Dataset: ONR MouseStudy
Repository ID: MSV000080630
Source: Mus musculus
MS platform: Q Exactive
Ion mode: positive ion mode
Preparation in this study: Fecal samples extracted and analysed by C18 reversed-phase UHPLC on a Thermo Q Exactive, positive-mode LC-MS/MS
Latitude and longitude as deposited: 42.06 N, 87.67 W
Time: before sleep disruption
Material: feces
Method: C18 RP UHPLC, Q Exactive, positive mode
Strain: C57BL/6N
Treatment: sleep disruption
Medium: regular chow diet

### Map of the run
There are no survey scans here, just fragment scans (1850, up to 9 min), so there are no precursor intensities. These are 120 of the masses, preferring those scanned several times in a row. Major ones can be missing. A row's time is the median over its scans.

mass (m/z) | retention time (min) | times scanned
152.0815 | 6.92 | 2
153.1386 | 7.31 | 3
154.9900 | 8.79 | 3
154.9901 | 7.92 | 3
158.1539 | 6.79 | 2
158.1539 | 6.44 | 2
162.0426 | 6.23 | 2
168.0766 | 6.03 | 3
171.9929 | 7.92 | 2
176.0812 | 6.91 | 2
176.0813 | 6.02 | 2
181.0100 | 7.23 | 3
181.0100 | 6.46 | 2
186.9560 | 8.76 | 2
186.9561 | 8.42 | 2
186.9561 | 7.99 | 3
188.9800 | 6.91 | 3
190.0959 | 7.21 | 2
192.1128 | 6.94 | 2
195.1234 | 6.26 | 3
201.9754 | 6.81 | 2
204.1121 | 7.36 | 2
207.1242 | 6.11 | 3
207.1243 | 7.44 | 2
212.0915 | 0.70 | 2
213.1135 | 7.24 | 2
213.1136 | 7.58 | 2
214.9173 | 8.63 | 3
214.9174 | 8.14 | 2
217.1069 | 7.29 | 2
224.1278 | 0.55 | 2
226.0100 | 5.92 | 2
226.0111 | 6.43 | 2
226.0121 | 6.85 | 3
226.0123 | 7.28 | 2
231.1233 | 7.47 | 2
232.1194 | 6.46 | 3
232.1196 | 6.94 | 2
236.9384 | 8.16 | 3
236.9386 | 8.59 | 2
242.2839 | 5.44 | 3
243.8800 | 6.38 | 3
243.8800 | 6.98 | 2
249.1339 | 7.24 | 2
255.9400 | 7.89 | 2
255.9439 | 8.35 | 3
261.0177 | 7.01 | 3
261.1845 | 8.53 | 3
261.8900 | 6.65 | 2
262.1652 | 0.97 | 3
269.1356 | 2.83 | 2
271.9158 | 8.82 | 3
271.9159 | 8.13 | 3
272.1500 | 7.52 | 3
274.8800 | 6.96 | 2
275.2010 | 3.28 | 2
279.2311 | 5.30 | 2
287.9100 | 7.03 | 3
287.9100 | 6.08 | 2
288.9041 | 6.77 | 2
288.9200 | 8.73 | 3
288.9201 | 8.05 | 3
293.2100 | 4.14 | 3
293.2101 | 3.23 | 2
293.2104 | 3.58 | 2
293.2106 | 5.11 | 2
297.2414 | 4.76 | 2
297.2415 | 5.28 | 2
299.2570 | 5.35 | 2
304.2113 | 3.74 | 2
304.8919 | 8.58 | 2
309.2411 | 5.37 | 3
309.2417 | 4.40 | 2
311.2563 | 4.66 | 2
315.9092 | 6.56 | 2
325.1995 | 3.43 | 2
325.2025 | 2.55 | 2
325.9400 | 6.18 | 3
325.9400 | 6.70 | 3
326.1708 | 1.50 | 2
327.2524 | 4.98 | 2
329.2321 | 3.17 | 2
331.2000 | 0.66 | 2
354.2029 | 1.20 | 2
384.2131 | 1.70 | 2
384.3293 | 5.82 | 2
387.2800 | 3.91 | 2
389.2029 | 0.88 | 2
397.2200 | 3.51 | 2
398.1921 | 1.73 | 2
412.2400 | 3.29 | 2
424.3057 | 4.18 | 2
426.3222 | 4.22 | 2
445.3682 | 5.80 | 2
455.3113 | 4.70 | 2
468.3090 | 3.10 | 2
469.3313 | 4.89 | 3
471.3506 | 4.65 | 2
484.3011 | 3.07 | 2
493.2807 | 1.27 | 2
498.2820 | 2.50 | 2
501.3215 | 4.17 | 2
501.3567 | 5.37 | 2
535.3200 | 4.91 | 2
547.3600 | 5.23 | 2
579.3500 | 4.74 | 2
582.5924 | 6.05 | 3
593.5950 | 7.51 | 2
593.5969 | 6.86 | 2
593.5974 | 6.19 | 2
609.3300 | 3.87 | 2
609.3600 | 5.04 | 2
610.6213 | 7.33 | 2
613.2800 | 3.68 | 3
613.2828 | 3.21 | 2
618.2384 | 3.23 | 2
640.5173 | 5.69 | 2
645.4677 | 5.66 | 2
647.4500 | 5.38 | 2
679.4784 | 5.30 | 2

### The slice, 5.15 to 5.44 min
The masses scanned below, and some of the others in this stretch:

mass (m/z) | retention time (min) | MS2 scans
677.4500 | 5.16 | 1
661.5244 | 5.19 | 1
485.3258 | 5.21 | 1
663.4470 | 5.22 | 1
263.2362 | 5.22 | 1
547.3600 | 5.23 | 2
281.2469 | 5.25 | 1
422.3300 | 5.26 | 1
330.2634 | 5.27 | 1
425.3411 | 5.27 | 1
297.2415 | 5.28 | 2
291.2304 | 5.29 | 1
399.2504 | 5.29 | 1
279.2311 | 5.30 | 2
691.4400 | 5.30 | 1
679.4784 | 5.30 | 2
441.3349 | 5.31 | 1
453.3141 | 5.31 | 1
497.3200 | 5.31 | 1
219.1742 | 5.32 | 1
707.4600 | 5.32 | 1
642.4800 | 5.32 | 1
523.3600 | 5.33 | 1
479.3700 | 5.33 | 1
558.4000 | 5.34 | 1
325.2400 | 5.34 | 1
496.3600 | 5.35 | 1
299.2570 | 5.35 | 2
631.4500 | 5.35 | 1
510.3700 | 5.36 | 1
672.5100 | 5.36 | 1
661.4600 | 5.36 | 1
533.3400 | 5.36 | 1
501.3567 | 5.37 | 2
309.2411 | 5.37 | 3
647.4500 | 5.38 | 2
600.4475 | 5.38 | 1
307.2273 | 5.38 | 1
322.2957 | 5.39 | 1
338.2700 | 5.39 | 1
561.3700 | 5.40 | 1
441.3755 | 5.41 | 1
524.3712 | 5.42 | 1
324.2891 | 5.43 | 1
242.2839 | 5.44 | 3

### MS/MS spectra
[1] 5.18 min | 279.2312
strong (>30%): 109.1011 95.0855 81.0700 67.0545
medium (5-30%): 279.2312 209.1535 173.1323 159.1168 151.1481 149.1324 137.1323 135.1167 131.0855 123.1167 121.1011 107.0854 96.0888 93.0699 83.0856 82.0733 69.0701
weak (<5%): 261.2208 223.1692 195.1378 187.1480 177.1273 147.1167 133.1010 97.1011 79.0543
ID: Composition C18H31O2+; not identified further.
Peaks: 279.2312 = C18H31O2+ precursor; 261.2208 = C18H29O+ (loss of H2O); 223.1692 = C14H23O2+ (loss of C4H8); 209.1535 = C13H21O2+ (loss of C5H10); 195.1378 = C12H19O2+ (loss of C6H12); 177.1273 = C12H17O+ (loss of C6H14O); 151.1481 = C11H19+ (loss of C7H12O2); 149.1324 = C11H17+ (loss of C7H14O2); 147.1167 = C11H15+ (loss of C7H16O2); 137.1323 = C10H17+ (loss of C8H14O2); 135.1167 = C10H15+ (loss of C8H16O2); 131.0855 = C10H11+; 123.1167 = C9H15+ (loss of C9H16O2); 109.1011 = C8H13+ (loss of C10H18O2); 107.0854 = C8H11+ (loss of C10H20O2); 97.1011 = C7H13+ (loss of C11H18O2); 95.0855 = C7H11+ (loss of C11H20O2); 93.0699 = C7H9+ (loss of C11H22O2); 83.0856 = C6H11+ (loss of C12H20O2); 81.0700 = C6H9+ (loss of C12H22O2); 79.0543 = C6H7+; 69.0701 = C5H9+; 67.0545 = C5H7+

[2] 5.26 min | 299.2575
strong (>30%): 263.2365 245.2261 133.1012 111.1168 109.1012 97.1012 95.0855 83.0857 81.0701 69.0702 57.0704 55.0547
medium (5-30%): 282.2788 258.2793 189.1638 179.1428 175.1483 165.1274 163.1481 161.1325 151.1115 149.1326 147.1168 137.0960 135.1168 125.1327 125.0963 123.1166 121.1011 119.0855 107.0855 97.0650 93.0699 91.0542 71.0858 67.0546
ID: Composition C18H35O3+; not identified further.
Peaks: 263.2365 = C18H31O+ (loss of 2 H2O); 245.2261 = C18H29+ (loss of 3 H2O); 163.1481 = C12H19+; 161.1325 = C12H17+; 151.1115 = C10H15O+; 149.1326 = C11H17+; 147.1168 = C11H15+; 137.0960 = C9H13O+; 135.1168 = C10H15+; 125.1327 = C9H17+ (loss of C9H18O3); 125.0963 = C8H13O+ (loss of C10H22O2); 123.1166 = C9H15+ (loss of C9H20O3); 119.0855 = C9H11+; 111.1168 = C8H15+ (loss of C10H20O3); 109.1012 = C8H13+ (loss of C10H22O3); 107.0855 = C8H11+; 97.1012 = C7H13+; 97.0650 = C6H9O+; 95.0855 = C7H11+; 93.0699 = C7H9+; 91.0542 = C7H7+; 83.0857 = C6H11+; 81.0701 = C6H9+; 71.0858 = C5H11+; 69.0702 = C5H9+; 67.0546 = C5H7+; 57.0704 = C4H9+; 55.0547 = C4H7+

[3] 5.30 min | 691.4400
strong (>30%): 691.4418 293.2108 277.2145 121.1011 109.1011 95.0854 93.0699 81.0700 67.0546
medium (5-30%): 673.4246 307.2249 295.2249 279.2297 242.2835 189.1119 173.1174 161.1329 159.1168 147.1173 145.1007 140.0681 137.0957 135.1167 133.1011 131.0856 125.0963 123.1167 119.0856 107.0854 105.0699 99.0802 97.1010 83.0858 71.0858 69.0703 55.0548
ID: Low-mass fragments fit 161.1329 C12H17+, 159.1168 C12H15+, 147.1173 C11H15+, 135.1167 C10H15+, 131.0856 C10H11+, 123.1167 C9H15+, 119.0856 C9H11+, 109.1011 C8H13+, 107.0854 C8H11+, 105.0699 C8H9+, 97.1010 C7H13+, 95.0854 C7H11+, 93.0699 C7H9+, 83.0858 C6H11+, 81.0700 C6H9+, 71.0858 C5H11+, 69.0703 C5H9+, 67.0546 C5H7+, 55.0548 C4H7+. Candidate ion formulas, none certain: C39H63O10+ 0.22.

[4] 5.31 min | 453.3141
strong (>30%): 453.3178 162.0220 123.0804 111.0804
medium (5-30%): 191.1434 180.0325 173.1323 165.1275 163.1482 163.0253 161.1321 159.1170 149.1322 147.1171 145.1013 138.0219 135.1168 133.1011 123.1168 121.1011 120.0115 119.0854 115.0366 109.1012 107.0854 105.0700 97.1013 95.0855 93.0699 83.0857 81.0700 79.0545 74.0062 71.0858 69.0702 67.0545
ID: Low-mass fragments fit 173.1323 C13H17+, 163.1482 C12H19+, 161.1321 C12H17+, 159.1170 C12H15+, 149.1322 C11H17+, 147.1171 C11H15+, 145.1013 C11H13+, 135.1168 C10H15+, 123.1168 C9H15+, 119.0854 C9H11+, 109.1012 C8H13+, 107.0854 C8H11+, 105.0700 C8H9+, 97.1013 C7H13+, 95.0855 C7H11+, 93.0699 C7H9+, 83.0857 C6H11+, 81.0700 C6H9+, 79.0545 C6H7+, 71.0858 C5H11+, 69.0702 C5H9+, 67.0545 C5H7+. Candidate ion formulas, none certain: C25H45N2O3S+ 0.30.

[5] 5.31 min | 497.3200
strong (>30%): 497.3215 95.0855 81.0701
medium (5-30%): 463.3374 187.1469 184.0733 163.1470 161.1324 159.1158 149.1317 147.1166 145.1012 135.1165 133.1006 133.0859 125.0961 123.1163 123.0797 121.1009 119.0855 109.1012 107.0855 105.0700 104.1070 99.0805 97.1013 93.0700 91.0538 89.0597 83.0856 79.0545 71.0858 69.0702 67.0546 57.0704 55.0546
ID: Low-mass fragments fit 161.1324 C12H17+, 147.1166 C11H15+, 145.1012 C11H13+, 135.1165 C10H15+, 119.0855 C9H11+, 109.1012 C8H13+, 107.0855 C8H11+, 105.0700 C8H9+, 104.1070 C5H14NO+, 97.1013 C7H13+, 95.0855 C7H11+, 93.0700 C7H9+, 91.0538 C7H7+, 89.0597 C4H9O2+, 83.0856 C6H11+, 81.0701 C6H9+, 79.0545 C6H7+, 71.0858 C5H11+, 69.0702 C5H9+, 67.0546 C5H7+, 57.0704 C4H9+, 55.0546 C4H7+. Commonly read as 104.1070 (choline), 91.0538 (benzyl or tropylium), 89.0597 (polyethylene glycol unit), though other structures fit.

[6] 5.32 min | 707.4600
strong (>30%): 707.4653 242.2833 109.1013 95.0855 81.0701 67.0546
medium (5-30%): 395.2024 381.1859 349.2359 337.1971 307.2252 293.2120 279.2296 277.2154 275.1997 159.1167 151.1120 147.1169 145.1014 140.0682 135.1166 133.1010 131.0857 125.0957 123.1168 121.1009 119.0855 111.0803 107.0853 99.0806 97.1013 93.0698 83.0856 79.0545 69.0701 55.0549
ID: Low-mass fragments fit 159.1167 C12H15+, 147.1169 C11H15+, 145.1014 C11H13+, 135.1166 C10H15+, 131.0857 C10H11+, 123.1168 C9H15+, 119.0855 C9H11+, 109.1013 C8H13+, 107.0853 C8H11+, 97.1013 C7H13+, 95.0855 C7H11+, 93.0698 C7H9+, 83.0856 C6H11+, 81.0701 C6H9+, 79.0545 C6H7+, 69.0701 C5H9+, 67.0546 C5H7+, 55.0549 C4H7+.

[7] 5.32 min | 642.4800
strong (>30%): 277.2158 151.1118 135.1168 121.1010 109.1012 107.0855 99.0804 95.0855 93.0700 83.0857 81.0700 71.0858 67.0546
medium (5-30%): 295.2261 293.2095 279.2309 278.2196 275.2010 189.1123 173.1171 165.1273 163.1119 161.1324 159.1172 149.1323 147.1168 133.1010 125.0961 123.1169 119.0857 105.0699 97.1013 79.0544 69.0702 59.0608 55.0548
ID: Low-mass fragments fit 161.1324 C12H17+, 159.1172 C12H15+, 149.1323 C11H17+, 147.1168 C11H15+, 135.1168 C10H15+, 123.1169 C9H15+, 119.0857 C9H11+, 109.1012 C8H13+, 107.0855 C8H11+, 105.0699 C8H9+, 97.1013 C7H13+, 95.0855 C7H11+, 93.0700 C7H9+, 83.0857 C6H11+, 81.0700 C6H9+, 79.0544 C6H7+, 71.0858 C5H11+, 69.0702 C5H9+, 67.0546 C5H7+, 59.0608 C2H7N2+, 55.0548 C4H7+.

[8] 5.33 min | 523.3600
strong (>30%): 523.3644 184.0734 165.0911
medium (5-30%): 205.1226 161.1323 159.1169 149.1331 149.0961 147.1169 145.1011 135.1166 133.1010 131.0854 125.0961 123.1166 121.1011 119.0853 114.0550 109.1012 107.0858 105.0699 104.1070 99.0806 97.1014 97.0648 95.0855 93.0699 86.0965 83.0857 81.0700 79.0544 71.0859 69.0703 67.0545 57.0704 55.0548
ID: Low-mass fragments fit 161.1323 C12H17+, 159.1169 C12H15+, 149.1331 C11H17+, 147.1169 C11H15+, 145.1011 C11H13+, 135.1166 C10H15+, 131.0854 C10H11+, 123.1166 C9H15+, 119.0853 C9H11+, 114.0550 C5H8NO2+, 109.1012 C8H13+, 107.0858 C8H11+, 105.0699 C8H9+, 104.1070 C5H14NO+, 97.1014 C7H13+, 95.0855 C7H11+, 93.0699 C7H9+, 86.0965 C5H12N+, 83.0857 C6H11+, 81.0700 C6H9+, 79.0544 C6H7+, 71.0859 C5H11+, 69.0703 C5H9+, 67.0545 C5H7+, 57.0704 C4H9+, 55.0548 C4H7+. Commonly read as 104.1070 (choline), though other structures fit.

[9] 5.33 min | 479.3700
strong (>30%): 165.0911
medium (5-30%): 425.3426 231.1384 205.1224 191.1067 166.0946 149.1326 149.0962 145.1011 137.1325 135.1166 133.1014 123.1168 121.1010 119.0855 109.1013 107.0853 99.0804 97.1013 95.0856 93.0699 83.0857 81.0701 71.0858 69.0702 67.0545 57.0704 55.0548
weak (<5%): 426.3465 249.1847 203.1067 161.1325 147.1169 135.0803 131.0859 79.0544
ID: Tentatively Cc1c(C)c2c(c(C)c1O)CCC(C)(CCCC(C)CCCC(C)(O)CCC(O)C(C)(C)O)O2 or a related isomer (C29H50O5, [M+H]+).
Ranked candidates for C29H50O5 [M+H]+: Cc1c(C)c2c(c(C)c1O)CCC(C)(CCCC(C)CCCC(C)(O)CCC(O)C(C)(C)O)O2: 0.12; CCC(O)C(O)CCC(C)(O)CCCC(C)CCCC1(C)CCc2c(C)c(O)c(C)c(C)c2O1: 0.06; Cc1c(C)c2c(c(C)c1O)CCC(C)(CCCC(CO)CCCC(CO)CCCC(C)CO)O2: 0.04; none of these: 0.78
Peaks: 425.3426 = C29H45O2+ (loss of 3 H2O); 249.1847 = C16H25O2+; 231.1384 = C15H19O2+; 205.1224 = C13H17O2+; 203.1067 = C13H15O2+; 191.1067 = C12H15O2+; 165.0911 = C10H13O2+; 161.1325 = C12H17+; 149.1326 = C11H17+; 149.0962 = C10H13O+; 147.1169 = C11H15+; 145.1011 = C11H13+; 137.1325 = C10H17+; 135.1166 = C10H15+; 135.0803 = C9H11O+; 131.0859 = C10H11+; 123.1168 = C9H15+; 119.0855 = C9H11+; 109.1013 = C8H13+; 107.0853 = C8H11+; 99.0804 = C6H11O+; 97.1013 = C7H13+; 95.0856 = C7H11+; 93.0699 = C7H9+; 83.0857 = C6H11+; 81.0701 = C6H9+; 79.0544 = C6H7+; 71.0858 = C5H11+; 69.0702 = C5H9+; 67.0545 = C5H7+; 57.0704 = C4H9+; 55.0548 = C4H7+

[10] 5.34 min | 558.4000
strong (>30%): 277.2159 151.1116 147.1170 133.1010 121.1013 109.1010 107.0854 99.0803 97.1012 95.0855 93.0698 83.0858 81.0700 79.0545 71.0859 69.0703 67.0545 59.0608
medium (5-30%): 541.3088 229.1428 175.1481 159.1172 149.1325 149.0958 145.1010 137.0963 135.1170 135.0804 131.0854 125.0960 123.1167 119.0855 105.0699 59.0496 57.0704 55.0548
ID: Ion formula probably C30H56NO8+. Another ion of the same compound would help confirm this.
Peaks: 277.2159 = C18H29O2+; 229.1428 = C12H21O4+; 175.1481 = C13H19+; 159.1172 = C12H15+; 151.1116 = C10H15O+; 149.1325 = C11H17+; 149.0958 = C10H13O+; 147.1170 = C11H15+; 145.1010 = C11H13+; 137.0963 = C9H13O+; 135.1170 = C10H15+; 135.0804 = C9H11O+; 131.0854 = C10H11+; 125.0960 = C8H13O+; 123.1167 = C9H15+; 119.0855 = C9H11+; 109.1010 = C8H13+; 107.0854 = C8H11+; 105.0699 = C8H9+; 99.0803 = C6H11O+; 97.1012 = C7H13+; 95.0855 = C7H11+; 93.0698 = C7H9+; 83.0858 = C6H11+; 81.0700 = C6H9+; 79.0545 = C6H7+; 71.0859 = C5H11+; 69.0703 = C5H9+; 67.0545 = C5H7+; 59.0496 = C3H7O+; 57.0704 = C4H9+; 55.0548 = C4H7+

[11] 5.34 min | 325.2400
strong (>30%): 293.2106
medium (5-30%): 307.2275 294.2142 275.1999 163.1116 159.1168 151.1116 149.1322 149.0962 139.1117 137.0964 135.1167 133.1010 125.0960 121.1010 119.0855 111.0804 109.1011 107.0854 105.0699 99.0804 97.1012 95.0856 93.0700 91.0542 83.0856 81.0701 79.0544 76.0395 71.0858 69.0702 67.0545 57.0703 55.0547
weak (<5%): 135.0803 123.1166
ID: Tentatively the lipid FA 18:3;O2 methyl ester (C19H32O4, [M+H]+). This scan alone may not settle the call.
Peaks: 307.2275 = C19H31O3+ (loss of H2O); 293.2106 = C18H29O3+ (loss of CH4O); 275.1999 = C18H27O2+; 163.1116 = C11H15O+ (loss of C8H18O3); 159.1168 = C12H15+; 151.1116 = C10H15O+ (loss of C9H18O3); 149.1322 = C11H17+ (loss of C8H16O4); 149.0962 = C10H13O+ (loss of C9H20O3); 139.1117 = C9H15O+ (loss of C10H18O3); 137.0964 = C9H13O+ (loss of C10H20O3); 135.1167 = C10H15+ (loss of C9H18O4); 135.0803 = C9H11O+ (loss of C10H22O3); 125.0960 = C8H13O+; 123.1166 = C9H15+; 119.0855 = C9H11+; 111.0804 = C7H11O+; 109.1011 = C8H13+; 107.0854 = C8H11+; 105.0699 = C8H9+; 99.0804 = C6H11O+; 97.1012 = C7H13+; 95.0856 = C7H11+; 93.0700 = C7H9+; 91.0542 = C7H7+; 83.0856 = C6H11+; 81.0701 = C6H9+; 79.0544 = C6H7+; 71.0858 = C5H11+; 69.0702 = C5H9+; 67.0545 = C5H7+; 57.0703 = C4H9+; 55.0547 = C4H7+

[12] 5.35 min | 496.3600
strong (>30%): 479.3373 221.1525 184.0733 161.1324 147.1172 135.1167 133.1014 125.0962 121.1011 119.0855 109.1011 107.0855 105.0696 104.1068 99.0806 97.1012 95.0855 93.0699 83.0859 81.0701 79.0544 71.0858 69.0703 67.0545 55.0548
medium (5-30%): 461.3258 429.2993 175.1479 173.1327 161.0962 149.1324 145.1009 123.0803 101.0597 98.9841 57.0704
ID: Neutral losses: H2O + NH3 to 461.3258. Low-mass fragments fit 173.1327 C13H17+, 161.1324 C12H17+, 149.1324 C11H17+, 147.1172 C11H15+, 145.1009 C11H13+, 135.1167 C10H15+, 119.0855 C9H11+, 109.1011 C8H13+, 107.0855 C8H11+, 105.0696 C8H9+, 104.1068 C5H14NO+, 97.1012 C7H13+, 95.0855 C7H11+, 93.0699 C7H9+, 83.0859 C6H11+, 81.0701 C6H9+, 79.0544 C6H7+, 71.0858 C5H11+, 69.0703 C5H9+, 67.0545 C5H7+, 57.0704 C4H9+, 55.0548 C4H7+. Commonly read as 104.1068 (choline), though other structures fit.

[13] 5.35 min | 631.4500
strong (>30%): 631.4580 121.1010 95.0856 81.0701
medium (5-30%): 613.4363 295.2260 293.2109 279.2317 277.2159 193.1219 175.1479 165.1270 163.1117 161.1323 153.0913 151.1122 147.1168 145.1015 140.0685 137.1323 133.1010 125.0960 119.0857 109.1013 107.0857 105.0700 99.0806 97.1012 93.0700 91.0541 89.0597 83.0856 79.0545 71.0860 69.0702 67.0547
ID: Low-mass fragments fit 161.1323 C12H17+, 147.1168 C11H15+, 145.1015 C11H13+, 137.1323 C10H17+, 119.0857 C9H11+, 109.1013 C8H13+, 107.0857 C8H11+, 105.0700 C8H9+, 97.1012 C7H13+, 95.0856 C7H11+, 93.0700 C7H9+, 91.0541 C7H7+, 89.0597 C4H9O2+, 83.0856 C6H11+, 81.0701 C6H9+, 79.0545 C6H7+, 71.0860 C5H11+, 69.0702 C5H9+, 67.0547 C5H7+. Commonly read as 91.0541 (benzyl or tropylium), 89.0597 (polyethylene glycol unit), though other structures fit.

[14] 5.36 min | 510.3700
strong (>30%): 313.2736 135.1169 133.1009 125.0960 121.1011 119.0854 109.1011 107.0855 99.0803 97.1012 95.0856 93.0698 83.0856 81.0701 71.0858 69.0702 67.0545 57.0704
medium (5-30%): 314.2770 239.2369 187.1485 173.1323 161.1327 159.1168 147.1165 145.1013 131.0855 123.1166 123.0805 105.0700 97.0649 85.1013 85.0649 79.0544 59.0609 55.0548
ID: Ion formula probably C29H53NO4P+.
Peaks: 239.2369 = C16H31O+; 187.1485 = C14H19+; 173.1323 = C13H17+; 161.1327 = C12H17+; 159.1168 = C12H15+; 147.1165 = C11H15+; 145.1013 = C11H13+; 135.1169 = C10H15+; 131.0855 = C10H11+; 125.0960 = C8H13O+; 123.1166 = C9H15+; 123.0805 = C8H11O+; 119.0854 = C9H11+; 109.1011 = C8H13+; 107.0855 = C8H11+; 105.0700 = C8H9+; 99.0803 = C6H11O+; 97.1012 = C7H13+; 97.0649 = C6H9O+; 95.0856 = C7H11+; 93.0698 = C7H9+; 85.1013 = C6H13+; 85.0649 = C5H9O+; 83.0856 = C6H11+; 81.0701 = C6H9+; 79.0544 = C6H7+; 71.0858 = C5H11+; 69.0702 = C5H9+; 67.0545 = C5H7+; 57.0704 = C4H9+; 55.0548 = C4H7+

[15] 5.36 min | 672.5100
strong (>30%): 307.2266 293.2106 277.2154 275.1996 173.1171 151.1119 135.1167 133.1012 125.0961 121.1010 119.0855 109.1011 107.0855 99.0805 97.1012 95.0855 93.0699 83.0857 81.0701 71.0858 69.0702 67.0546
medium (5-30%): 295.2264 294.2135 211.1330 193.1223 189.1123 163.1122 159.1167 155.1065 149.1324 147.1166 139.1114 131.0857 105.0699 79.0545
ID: Low-mass fragments fit 159.1167 C12H15+, 149.1324 C11H17+, 147.1166 C11H15+, 135.1167 C10H15+, 131.0857 C10H11+, 119.0855 C9H11+, 109.1011 C8H13+, 107.0855 C8H11+, 105.0699 C8H9+, 97.1012 C7H13+, 95.0855 C7H11+, 93.0699 C7H9+, 83.0857 C6H11+, 81.0701 C6H9+, 79.0545 C6H7+, 71.0858 C5H11+, 69.0702 C5H9+, 67.0546 C5H7+. Candidate ion formulas, none certain: C41H71NO4P+ 0.15.

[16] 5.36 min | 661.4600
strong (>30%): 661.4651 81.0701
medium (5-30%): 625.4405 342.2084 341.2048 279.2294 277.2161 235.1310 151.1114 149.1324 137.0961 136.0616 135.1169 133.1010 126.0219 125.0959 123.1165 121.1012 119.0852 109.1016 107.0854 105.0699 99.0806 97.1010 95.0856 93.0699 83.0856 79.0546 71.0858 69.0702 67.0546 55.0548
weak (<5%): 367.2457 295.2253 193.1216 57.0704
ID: Neutral losses: 2 H2O to 625.4405. Low-mass fragments fit 149.1324 C11H17+, 135.1169 C10H15+, 123.1165 C9H15+, 119.0852 C9H11+, 109.1016 C8H13+, 107.0854 C8H11+, 105.0699 C8H9+, 97.1010 C7H13+, 95.0856 C7H11+, 93.0699 C7H9+, 83.0856 C6H11+, 81.0701 C6H9+, 79.0546 C6H7+, 71.0858 C5H11+, 69.0702 C5H9+, 67.0546 C5H7+, 57.0704 C4H9+, 55.0548 C4H7+.

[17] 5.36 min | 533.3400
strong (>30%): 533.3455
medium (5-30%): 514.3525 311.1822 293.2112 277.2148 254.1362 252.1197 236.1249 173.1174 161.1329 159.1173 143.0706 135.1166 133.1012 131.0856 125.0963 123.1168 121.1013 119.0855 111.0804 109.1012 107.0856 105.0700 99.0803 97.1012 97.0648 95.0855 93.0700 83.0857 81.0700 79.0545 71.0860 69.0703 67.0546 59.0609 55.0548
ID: Low-mass fragments fit 161.1329 C12H17+, 159.1173 C12H15+, 135.1166 C10H15+, 131.0856 C10H11+, 123.1168 C9H15+, 119.0855 C9H11+, 109.1012 C8H13+, 107.0856 C8H11+, 105.0700 C8H9+, 97.1012 C7H13+, 95.0855 C7H11+, 93.0700 C7H9+, 83.0857 C6H11+, 81.0700 C6H9+, 79.0545 C6H7+, 71.0860 C5H11+, 69.0703 C5H9+, 67.0546 C5H7+, 59.0609 C2H7N2+, 55.0548 C4H7+.

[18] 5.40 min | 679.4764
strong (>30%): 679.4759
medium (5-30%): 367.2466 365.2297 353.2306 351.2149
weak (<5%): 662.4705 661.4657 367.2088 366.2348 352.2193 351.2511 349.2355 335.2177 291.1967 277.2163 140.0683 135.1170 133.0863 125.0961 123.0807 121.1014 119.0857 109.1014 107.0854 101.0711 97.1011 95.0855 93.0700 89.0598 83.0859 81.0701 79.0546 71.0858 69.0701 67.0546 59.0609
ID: Ion formula probably C37H68NaO9+.
Peaks: 679.4759 = C37H68NaO9+ precursor; 661.4657 = C37H66NaO8+ (loss of H2O); 335.2177 = C18H32NaO4+; 291.1967 = C18H27O3+; 277.2163 = C18H29O2+; 135.1170 = C10H15+; 125.0961 = C8H13O+; 123.0807 = C8H11O+; 119.0857 = C9H11+; 109.1014 = C8H13+; 107.0854 = C8H11+; 97.1011 = C7H13+; 95.0855 = C7H11+; 93.0700 = C7H9+; 83.0859 = C6H11+; 81.0701 = C6H9+; 79.0546 = C6H7+; 71.0858 = C5H11+; 69.0701 = C5H9+; 67.0546 = C5H7+

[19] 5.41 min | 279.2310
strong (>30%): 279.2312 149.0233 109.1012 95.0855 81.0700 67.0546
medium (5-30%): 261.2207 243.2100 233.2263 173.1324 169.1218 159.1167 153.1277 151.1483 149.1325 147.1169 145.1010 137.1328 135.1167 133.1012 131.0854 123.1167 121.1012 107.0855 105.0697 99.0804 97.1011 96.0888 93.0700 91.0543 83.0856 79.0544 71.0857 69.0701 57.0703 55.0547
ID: Composition C18H31O2+; not identified further. Likely class: Fatty Acyls.
Peaks: 279.2312 = C18H31O2+ precursor; 261.2207 = C18H29O+ (loss of H2O); 243.2100 = C18H27+ (loss of 2 H2O); 233.2263 = C17H29+ (loss of CH2O2); 169.1218 = C10H17O2+ (loss of C8H14); 153.1277 = C10H17O+ (loss of C8H14O); 151.1483 = C11H19+ (loss of C7H12O2); 149.1325 = C11H17+ (loss of C7H14O2); 147.1169 = C11H15+ (loss of C7H16O2); 145.1010 = C11H13+; 137.1328 = C10H17+ (loss of C8H14O2); 135.1167 = C10H15+ (loss of C8H16O2); 131.0854 = C10H11+; 123.1167 = C9H15+ (loss of C9H16O2); 109.1012 = C8H13+ (loss of C10H18O2); 107.0855 = C8H11+ (loss of C10H20O2); 105.0697 = C8H9+ (loss of C10H22O2); 99.0804 = C6H11O+ (loss of C12H20O); 97.1011 = C7H13+ (loss of C11H18O2); 95.0855 = C7H11+ (loss of C11H20O2); 93.0700 = C7H9+ (loss of C11H22O2); 91.0543 = C7H7+ (loss of C11H24O2); 83.0856 = C6H11+ (loss of C12H20O2); 81.0700 = C6H9+ (loss of C12H22O2); 79.0544 = C6H7+; 71.0857 = C5H11+; 69.0701 = C5H9+; 67.0546 = C5H7+; 57.0703 = C4H9+; 55.0547 = C4H7+

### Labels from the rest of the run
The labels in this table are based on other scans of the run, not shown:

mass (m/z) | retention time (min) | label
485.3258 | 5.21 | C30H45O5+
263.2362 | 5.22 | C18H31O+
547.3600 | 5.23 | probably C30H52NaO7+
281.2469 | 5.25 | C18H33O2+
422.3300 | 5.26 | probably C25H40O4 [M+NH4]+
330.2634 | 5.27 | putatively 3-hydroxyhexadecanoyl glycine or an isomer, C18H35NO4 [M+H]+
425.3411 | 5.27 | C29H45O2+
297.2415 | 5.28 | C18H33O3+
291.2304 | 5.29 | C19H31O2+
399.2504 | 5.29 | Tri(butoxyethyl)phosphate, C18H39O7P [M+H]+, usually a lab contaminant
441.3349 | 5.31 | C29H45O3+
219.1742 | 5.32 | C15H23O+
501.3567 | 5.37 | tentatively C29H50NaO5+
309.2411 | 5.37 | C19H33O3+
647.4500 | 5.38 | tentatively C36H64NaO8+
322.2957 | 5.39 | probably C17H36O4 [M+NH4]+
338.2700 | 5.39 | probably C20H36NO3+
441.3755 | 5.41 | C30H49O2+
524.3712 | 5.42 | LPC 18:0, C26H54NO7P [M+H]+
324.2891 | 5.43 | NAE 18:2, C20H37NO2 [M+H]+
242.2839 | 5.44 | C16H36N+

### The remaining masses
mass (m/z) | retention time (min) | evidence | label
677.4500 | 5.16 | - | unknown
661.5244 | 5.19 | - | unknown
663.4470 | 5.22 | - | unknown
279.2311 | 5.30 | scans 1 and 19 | C18H31O2+
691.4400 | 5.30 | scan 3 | unknown
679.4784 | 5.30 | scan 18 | tentatively C37H68NaO9+
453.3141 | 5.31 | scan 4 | unknown
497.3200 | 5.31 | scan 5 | unknown
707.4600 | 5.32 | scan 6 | unknown
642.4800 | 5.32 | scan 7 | unknown
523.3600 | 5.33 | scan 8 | unknown
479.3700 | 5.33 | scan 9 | tentatively Cc1c(C)c2c(c(C)c1O)CCC(C)(CCCC(C)CCCC(C)(O)CCC(O)C(C)(C)O)O2 or an isomer, C29H50O5 [M+H]+
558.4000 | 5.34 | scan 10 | tentatively C30H56NO8+
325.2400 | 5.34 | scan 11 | tentatively FA 18:3;O2 methyl ester, C19H32O4 [M+H]+
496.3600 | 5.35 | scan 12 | unknown
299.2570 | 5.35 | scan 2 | C18H35O3+
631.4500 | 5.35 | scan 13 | unknown
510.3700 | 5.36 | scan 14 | tentatively C29H53NO4P+
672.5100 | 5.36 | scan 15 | unknown
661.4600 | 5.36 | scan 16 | unknown
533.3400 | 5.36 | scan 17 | unknown
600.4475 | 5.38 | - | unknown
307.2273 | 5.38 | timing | probably [M+H-H2O]+ of the molecule that gives 325.2400 (tentatively FA 18:3;O2 methyl ester)
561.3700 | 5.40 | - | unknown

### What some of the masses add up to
- At 5.34 min, 2 masses probably come from one molecule, tentatively FA 18:3;O2 methyl ester (C19H32O4): 325.2400 [M+H]+ and 307.2273 [M+H-H2O]+.